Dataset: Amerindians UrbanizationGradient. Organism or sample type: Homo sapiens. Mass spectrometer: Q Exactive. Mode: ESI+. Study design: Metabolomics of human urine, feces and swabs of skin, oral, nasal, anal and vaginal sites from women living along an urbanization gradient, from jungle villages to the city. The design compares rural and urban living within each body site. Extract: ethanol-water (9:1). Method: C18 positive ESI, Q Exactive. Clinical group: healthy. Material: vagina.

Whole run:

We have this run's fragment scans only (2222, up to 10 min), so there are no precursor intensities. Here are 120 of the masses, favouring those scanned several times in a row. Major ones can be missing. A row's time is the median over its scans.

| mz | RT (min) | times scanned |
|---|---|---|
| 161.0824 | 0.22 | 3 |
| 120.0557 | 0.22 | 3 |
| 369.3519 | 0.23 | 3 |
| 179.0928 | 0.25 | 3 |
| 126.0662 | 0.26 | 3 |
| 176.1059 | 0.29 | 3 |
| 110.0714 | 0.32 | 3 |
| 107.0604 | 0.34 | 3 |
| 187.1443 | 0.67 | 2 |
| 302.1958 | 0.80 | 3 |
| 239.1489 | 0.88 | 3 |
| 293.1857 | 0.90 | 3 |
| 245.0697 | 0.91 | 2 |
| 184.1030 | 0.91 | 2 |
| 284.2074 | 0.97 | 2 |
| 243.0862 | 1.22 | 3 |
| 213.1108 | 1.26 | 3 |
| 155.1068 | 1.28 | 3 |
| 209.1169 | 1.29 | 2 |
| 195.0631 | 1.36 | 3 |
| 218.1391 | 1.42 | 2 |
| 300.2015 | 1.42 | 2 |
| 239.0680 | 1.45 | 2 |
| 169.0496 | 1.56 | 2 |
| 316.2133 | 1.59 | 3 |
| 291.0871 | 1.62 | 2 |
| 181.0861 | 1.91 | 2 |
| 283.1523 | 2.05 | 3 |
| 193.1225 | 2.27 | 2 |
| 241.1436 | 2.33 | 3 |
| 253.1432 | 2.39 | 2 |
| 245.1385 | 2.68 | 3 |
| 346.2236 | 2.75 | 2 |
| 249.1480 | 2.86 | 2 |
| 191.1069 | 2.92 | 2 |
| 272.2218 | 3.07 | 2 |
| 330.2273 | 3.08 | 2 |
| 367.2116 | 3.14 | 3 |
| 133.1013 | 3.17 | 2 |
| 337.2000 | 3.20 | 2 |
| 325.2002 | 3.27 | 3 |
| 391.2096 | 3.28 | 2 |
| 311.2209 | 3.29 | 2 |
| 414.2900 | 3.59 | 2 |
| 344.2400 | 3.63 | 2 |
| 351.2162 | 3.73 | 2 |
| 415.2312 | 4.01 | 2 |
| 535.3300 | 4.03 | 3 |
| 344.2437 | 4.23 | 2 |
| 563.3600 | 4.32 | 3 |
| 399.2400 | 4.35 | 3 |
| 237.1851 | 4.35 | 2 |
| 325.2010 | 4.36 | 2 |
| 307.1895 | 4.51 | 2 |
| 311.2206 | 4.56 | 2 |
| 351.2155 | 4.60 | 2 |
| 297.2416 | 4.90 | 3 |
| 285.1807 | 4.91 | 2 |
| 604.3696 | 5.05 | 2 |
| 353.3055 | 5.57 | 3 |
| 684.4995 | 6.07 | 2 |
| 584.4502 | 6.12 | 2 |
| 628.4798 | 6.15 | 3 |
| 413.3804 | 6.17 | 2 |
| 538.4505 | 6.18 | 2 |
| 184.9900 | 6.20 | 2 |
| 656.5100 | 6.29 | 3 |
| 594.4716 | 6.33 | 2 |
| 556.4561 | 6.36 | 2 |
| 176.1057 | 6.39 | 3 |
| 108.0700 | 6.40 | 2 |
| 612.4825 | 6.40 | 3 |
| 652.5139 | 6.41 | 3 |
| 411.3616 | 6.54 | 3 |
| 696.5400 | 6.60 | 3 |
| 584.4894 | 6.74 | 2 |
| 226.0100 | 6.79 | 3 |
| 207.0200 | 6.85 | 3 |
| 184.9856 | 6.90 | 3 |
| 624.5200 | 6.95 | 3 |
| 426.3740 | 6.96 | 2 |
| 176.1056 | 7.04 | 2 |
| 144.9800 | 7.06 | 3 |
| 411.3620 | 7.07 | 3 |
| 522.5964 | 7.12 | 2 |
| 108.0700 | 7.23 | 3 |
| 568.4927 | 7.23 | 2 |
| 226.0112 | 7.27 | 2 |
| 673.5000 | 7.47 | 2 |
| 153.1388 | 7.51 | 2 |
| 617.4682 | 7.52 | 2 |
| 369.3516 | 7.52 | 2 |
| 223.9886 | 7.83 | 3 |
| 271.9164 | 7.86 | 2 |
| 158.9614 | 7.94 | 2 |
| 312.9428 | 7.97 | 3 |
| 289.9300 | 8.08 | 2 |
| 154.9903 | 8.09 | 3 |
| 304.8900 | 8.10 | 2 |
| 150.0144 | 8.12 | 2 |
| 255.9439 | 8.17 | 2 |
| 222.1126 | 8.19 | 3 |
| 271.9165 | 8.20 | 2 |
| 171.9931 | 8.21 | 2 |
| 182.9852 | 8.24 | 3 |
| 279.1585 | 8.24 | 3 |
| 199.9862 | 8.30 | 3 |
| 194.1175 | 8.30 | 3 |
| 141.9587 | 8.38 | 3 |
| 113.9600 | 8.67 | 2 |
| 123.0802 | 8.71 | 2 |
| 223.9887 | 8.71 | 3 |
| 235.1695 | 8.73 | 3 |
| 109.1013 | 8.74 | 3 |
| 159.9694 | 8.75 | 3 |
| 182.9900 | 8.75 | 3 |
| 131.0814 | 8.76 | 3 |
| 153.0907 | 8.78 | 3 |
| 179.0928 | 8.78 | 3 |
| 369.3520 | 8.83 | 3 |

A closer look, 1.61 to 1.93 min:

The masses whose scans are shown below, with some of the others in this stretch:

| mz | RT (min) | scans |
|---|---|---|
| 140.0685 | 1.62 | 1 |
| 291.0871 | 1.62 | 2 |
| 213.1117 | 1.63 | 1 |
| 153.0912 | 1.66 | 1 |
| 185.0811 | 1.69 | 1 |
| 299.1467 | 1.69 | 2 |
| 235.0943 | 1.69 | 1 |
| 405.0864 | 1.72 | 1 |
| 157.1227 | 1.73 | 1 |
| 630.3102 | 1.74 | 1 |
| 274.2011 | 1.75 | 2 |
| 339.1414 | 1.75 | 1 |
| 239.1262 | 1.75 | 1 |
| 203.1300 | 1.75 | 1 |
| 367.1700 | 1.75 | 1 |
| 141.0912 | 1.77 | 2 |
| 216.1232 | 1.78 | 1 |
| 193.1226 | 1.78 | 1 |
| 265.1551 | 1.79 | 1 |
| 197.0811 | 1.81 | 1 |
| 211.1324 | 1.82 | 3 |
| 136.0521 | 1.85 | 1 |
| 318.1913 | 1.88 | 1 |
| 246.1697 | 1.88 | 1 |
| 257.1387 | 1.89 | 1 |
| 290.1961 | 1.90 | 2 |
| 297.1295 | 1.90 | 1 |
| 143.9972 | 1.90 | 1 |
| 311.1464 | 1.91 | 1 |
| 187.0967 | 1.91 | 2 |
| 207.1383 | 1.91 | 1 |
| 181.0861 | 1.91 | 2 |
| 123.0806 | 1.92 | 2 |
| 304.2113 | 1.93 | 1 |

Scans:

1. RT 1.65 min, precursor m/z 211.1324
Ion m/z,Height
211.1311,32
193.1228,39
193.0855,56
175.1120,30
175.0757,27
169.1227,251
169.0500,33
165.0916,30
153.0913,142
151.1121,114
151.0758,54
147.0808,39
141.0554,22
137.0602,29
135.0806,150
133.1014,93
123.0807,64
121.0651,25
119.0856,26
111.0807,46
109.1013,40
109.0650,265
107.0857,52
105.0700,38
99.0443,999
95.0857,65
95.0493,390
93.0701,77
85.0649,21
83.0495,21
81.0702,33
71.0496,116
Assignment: Ion formula C12H19O3+; adduct and structure open. Estimated probability 1.00.
Annotated peaks:
  m/z 71.0496 C4H7O+
  m/z 93.0701 C7H9+
  m/z 95.0493 C6H7O+
  m/z 95.0857 C7H11+
  m/z 99.0443 C5H7O2+
  m/z 107.0857 C8H11+
  m/z 109.0650 C7H9O+
  m/z 111.0807 C7H11O+
  m/z 135.0806 C9H11O+
  m/z 151.0758 C9H11O2+
  m/z 151.1121 C10H15O+
  m/z 153.0913 C9H13O2+
  m/z 169.1227 C10H17O2+
  m/z 211.1311 precursor

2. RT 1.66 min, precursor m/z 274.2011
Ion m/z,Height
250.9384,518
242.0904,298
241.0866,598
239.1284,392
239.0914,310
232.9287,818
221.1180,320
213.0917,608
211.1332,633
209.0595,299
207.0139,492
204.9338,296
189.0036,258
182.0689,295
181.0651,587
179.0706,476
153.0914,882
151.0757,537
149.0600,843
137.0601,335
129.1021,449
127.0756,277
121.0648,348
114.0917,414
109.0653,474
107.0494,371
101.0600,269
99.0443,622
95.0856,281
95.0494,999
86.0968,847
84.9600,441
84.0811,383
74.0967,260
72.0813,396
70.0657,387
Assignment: Ion formula probably C14H28NO4+. Much of the strong signal is not assigned to this ion.

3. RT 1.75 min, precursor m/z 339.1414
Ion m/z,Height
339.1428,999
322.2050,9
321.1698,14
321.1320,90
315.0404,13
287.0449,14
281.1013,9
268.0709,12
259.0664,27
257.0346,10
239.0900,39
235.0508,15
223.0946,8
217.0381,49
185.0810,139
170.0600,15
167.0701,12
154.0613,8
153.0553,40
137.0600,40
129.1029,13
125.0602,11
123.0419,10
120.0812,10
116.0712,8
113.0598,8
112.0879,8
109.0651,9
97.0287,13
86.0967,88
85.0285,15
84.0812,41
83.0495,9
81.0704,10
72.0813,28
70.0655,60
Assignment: Neutral losses: H2O to 321.1320. Small ions: 120.0812 C8H10N+, 116.0712 C5H10NO2+, 86.0967 C5H12N+, 85.0285 C4H5O2+, 84.0812 C5H10N+, 81.0704 C6H9+, 72.0813 C4H10N+, 70.0655 C4H8N+. Tentative formulas, best first: C13H27N2O4S2+, score 0.10. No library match.

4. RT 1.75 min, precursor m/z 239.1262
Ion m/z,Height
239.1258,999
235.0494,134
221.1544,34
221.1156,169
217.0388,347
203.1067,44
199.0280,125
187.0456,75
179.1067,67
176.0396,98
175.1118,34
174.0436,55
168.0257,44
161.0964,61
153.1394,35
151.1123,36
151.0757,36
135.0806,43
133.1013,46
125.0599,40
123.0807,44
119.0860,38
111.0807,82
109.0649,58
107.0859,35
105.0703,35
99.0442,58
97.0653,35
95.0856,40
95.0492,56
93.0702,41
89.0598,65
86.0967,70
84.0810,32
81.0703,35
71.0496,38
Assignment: Neutral losses: H2O to 221.1156, 2 H2O to 203.1067. Small ions: 107.0859 C8H11+, 95.0856 C7H11+, 93.0702 C7H9+, 89.0598 C4H9O2+, 86.0967 C5H12N+, 84.0810 C5H10N+, 81.0703 C6H9+. Formula: undetermined. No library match.

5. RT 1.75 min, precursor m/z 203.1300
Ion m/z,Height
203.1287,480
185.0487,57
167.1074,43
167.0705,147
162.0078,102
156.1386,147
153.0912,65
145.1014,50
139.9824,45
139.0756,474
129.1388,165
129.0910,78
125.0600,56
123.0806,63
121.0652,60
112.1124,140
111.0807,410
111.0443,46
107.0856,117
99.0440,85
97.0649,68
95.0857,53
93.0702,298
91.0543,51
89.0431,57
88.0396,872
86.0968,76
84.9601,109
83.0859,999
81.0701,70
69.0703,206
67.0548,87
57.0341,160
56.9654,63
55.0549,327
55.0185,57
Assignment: Small ions: 145.1014 C11H13+, 129.1388 C7H17N2+, 112.1124 C7H14N+, 95.0857 C7H11+, 86.0968 C5H12N+, 83.0859 C6H11+, 81.0701 C6H9+, 69.0703 C5H9+, 67.0548 C5H7+, 57.0341 C3H5O+, 55.0549 C4H7+, 55.0185 C3H3O+. Formula: undetermined. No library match.

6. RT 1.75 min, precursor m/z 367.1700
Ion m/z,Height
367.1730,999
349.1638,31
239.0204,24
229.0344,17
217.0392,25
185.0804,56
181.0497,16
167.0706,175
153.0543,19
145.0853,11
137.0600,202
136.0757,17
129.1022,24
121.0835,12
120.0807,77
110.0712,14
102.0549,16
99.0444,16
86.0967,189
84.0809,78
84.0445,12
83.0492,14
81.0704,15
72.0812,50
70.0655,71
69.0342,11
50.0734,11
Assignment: Small ions: 120.0807 C8H10N+, 102.0549 C4H8NO2+, 86.0967 C5H12N+, 84.0809 C5H10N+, 84.0445 C4H6NO+, 81.0704 C6H9+, 72.0812 C4H10N+, 70.0655 C4H8N+, 69.0342 C4H5O+. Tentative formulas, best first: C14H27N2O9+, score 0.20. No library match.

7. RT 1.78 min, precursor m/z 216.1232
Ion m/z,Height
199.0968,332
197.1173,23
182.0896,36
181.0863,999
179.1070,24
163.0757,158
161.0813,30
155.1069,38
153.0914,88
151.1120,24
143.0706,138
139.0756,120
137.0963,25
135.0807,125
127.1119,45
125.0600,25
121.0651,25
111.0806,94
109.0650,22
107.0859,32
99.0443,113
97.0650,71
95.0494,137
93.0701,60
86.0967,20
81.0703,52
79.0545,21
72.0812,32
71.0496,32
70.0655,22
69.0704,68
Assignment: Ion formula C10H18NO4+; adduct and structure open. Estimated probability 1.00.
Annotated peaks:
  m/z 69.0704 C5H9+
  m/z 81.0703 C6H9+
  m/z 93.0701 C7H9+
  m/z 95.0494 C6H7O+
  m/z 97.0650 C6H9O+
  m/z 99.0443 C5H7O2+
  m/z 111.0806 C7H11O+
  m/z 127.1119 C8H15O+
  m/z 135.0807 C9H11O+
  m/z 139.0756 C8H11O2+
  m/z 143.0706 C7H11O3+
  m/z 153.0914 C9H13O2+
  m/z 163.0757 C10H11O2+
  m/z 181.0863 C10H13O3+
  m/z 199.0968 C10H15O4+

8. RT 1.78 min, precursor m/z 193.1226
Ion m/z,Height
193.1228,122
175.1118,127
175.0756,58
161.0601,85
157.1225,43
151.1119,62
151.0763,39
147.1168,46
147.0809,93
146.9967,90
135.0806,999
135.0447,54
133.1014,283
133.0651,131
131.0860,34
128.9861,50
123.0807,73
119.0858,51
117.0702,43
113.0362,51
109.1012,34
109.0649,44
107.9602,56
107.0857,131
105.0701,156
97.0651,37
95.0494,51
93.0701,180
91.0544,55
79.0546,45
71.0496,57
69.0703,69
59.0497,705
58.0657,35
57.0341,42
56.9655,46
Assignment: Ion formula C12H17O2+; adduct and structure open. Estimated probability 1.00.
Annotated peaks:
  m/z 57.0341 C3H5O+
  m/z 59.0497 C3H7O+
  m/z 69.0703 C5H9+
  m/z 71.0496 C4H7O+
  m/z 79.0546 C6H7+
  m/z 91.0544 C7H7+
  m/z 93.0701 C7H9+
  m/z 95.0494 C6H7O+
  m/z 105.0701 C8H9+
  m/z 107.0857 C8H11+
  m/z 109.0649 C7H9O+
  m/z 117.0702 C9H9+
  m/z 119.0858 C9H11+
  m/z 133.0651 C9H9O+
  m/z 135.0447 C8H7O2+
  m/z 135.0806 C9H11O+
  m/z 147.0809 C10H11O+
  m/z 147.1168 C11H15+
  m/z 151.1119 C10H15O+
  m/z 175.1118 C12H15O+
  m/z 193.1228 precursor

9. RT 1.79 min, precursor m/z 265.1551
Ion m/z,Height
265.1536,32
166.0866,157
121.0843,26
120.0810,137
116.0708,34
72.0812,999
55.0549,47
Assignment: Likely Valylphenylalanine, CC(C)C(N)C(=O)NC(Cc1ccccc1)C(=O)O or a close isomer (C14H20N2O3, [M+H]+). Estimated probability 0.77. Likely class: Carboxylic acids and derivatives.
Annotated peaks:
  m/z 55.0549 C4H7+
  m/z 72.0812 C4H10N+
  m/z 120.0810 C8H10N+
  m/z 166.0866 C9H12NO2+
  m/z 265.1536 precursor

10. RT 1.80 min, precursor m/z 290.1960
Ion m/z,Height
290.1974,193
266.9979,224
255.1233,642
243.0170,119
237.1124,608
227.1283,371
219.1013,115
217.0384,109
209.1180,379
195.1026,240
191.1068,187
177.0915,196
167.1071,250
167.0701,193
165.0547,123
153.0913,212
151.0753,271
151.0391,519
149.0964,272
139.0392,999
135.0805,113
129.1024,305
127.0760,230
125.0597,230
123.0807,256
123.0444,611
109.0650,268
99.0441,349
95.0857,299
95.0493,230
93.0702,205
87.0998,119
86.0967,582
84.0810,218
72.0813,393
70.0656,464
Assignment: Likely formula C14H27NO5 ([M+H]+, ion C14H28NO5+). A better scan would help confirm this. Estimated probability 0.72.
Annotated peaks:
  m/z 70.0656 C4H8N+
  m/z 72.0813 C4H10N+
  m/z 84.0810 C5H10N+
  m/z 86.0967 C5H12N+
  m/z 93.0702 C7H9+
  m/z 95.0493 C6H7O+
  m/z 95.0857 C7H11+
  m/z 99.0441 C5H7O2+
  m/z 109.0650 C7H9O+
  m/z 123.0444 C7H7O2+
  m/z 125.0597 C7H9O2+
  m/z 127.0760 C7H11O2+
  m/z 135.0805 C9H11O+
  m/z 139.0392 C7H7O3+
  m/z 149.0964 C10H13O+
  m/z 151.0391 C8H7O3+
  m/z 151.0753 C9H11O2+
  m/z 153.0913 C9H13O2+
  m/z 177.0915 C11H13O2+
  m/z 191.1068 C12H15O2+
  m/z 195.1026 C11H15O3+
  m/z 209.1180 C12H17O3+
  m/z 227.1283 C12H19O4+
  m/z 290.1974 precursor

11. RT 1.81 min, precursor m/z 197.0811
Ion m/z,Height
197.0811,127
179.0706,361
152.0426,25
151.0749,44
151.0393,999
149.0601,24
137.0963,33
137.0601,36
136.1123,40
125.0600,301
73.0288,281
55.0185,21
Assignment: Ion formula C10H13O4+; adduct and structure open. Estimated probability 1.00. Likely class: Organooxygen compounds.
Annotated peaks:
  m/z 73.0288 C3H5O2+
  m/z 125.0600 C7H9O2+
  m/z 151.0393 C8H7O3+
  m/z 151.0749 C9H11O2+
  m/z 179.0706 C10H11O3+
  m/z 197.0811 precursor

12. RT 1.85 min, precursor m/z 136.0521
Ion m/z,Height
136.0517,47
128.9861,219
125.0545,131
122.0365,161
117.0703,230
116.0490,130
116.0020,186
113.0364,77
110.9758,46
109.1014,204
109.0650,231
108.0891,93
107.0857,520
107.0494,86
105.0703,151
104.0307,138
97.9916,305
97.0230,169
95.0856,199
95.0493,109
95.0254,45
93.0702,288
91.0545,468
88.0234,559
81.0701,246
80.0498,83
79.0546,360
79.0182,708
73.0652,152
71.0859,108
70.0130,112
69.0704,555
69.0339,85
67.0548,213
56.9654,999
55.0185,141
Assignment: Small ions: 91.0545 C7H7+, 80.0498 C5H6N+, 79.0546 C6H7+, 79.0182 C5H3O+, 71.0859 C5H11+, 69.0704 C5H9+, 67.0548 C5H7+, 55.0185 C3H3O+. Formula: undetermined. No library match.

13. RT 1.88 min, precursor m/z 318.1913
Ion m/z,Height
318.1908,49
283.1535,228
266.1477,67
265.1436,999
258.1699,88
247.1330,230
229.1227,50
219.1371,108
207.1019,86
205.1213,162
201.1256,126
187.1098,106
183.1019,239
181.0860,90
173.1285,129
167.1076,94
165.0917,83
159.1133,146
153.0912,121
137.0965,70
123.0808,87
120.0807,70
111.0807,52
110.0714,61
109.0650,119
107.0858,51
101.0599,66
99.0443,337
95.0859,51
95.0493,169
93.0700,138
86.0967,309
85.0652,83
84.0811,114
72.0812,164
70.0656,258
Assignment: Ion formula C15H28NO6+; adduct and structure open. A better scan would help confirm this. Estimated probability 0.91.
Annotated peaks:
  m/z 85.0652 C5H9O+
  m/z 93.0700 C7H9+
  m/z 95.0493 C6H7O+
  m/z 95.0859 C7H11+
  m/z 99.0443 C5H7O2+
  m/z 101.0599 C5H9O2+
  m/z 107.0858 C8H11+
  m/z 109.0650 C7H9O+
  m/z 111.0807 C7H11O+
  m/z 137.0965 C9H13O+
  m/z 153.0912 C9H13O2+
  m/z 165.0917 C10H13O2+
  m/z 167.1076 C10H15O2+
  m/z 183.1019 C10H15O3+
  m/z 205.1213 C13H17O2+
  m/z 207.1019 C12H15O3+
  m/z 219.1371 C14H19O2+
  m/z 229.1227 C15H17O2+
  m/z 247.1330 C15H19O3+
  m/z 258.1699 C13H24NO4+
  m/z 265.1436 C15H21O4+
  m/z 283.1535 C15H23O5+
  m/z 318.1908 precursor

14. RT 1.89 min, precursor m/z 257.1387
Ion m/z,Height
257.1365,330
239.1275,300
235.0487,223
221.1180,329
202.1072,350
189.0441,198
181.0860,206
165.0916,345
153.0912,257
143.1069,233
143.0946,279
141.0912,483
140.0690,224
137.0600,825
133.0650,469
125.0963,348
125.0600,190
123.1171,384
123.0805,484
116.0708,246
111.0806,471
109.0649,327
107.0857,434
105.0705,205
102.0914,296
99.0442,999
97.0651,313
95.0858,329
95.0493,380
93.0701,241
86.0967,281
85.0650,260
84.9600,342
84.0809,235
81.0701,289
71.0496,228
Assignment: Neutral losses: H2O to 239.1275, 2 H2O to 221.1180, C6H10O4 to 111.0806, C6H10O5 to 95.0858. Small ions: 123.1171 C9H15+, 107.0857 C8H11+, 105.0705 C8H9+, 95.0858 C7H11+, 93.0701 C7H9+, 86.0967 C5H12N+, 84.0809 C5H10N+, 81.0701 C6H9+. Formula: undetermined. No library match.

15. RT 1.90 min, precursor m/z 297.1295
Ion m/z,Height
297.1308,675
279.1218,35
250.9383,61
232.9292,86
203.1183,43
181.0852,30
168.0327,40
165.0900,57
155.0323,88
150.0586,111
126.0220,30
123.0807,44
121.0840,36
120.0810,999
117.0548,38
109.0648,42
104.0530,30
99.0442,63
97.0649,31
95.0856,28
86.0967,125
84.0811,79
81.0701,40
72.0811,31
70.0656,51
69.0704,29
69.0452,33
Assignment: Small ions: 86.0967 C5H12N+, 84.0811 C5H10N+, 70.0656 C4H8N+. Formula: undetermined. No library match.

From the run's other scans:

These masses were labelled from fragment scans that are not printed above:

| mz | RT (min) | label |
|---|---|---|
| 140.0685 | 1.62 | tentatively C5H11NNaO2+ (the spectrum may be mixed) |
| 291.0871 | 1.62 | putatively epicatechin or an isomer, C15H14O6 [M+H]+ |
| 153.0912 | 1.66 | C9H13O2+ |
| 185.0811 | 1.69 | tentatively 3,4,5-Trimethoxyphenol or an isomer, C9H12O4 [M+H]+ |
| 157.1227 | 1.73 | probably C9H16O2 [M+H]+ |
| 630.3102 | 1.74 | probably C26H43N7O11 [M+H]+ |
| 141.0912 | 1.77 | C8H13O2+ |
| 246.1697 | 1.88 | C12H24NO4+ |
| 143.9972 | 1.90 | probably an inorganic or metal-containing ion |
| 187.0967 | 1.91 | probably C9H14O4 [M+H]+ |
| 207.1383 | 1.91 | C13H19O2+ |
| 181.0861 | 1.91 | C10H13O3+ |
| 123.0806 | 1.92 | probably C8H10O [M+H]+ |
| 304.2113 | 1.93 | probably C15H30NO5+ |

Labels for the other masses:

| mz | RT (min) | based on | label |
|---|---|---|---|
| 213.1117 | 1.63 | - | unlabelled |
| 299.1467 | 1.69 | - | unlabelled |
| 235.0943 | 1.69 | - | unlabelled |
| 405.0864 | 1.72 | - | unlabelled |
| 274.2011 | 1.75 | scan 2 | tentatively C14H28NO4+ (the spectrum may be mixed) |
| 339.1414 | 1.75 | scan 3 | unlabelled |
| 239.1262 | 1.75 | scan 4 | unlabelled |
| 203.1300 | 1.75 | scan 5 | unlabelled |
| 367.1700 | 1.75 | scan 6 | unlabelled |
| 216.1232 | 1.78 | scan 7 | C10H18NO4+ |
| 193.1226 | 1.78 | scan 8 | C12H17O2+ |
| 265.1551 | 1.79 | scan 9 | likely Valylphenylalanine or an isomer, C14H20N2O3 [M+H]+ |
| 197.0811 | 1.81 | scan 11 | C10H13O4+ |
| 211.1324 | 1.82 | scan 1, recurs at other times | C12H19O3+ (perhaps background, or a peak's tail) |
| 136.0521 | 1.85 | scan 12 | unlabelled |
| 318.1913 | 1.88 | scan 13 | probably C15H28NO6+ |
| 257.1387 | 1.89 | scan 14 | unlabelled |
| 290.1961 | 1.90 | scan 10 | probably C14H27NO5 [M+H]+ |
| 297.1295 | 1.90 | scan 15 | unlabelled |
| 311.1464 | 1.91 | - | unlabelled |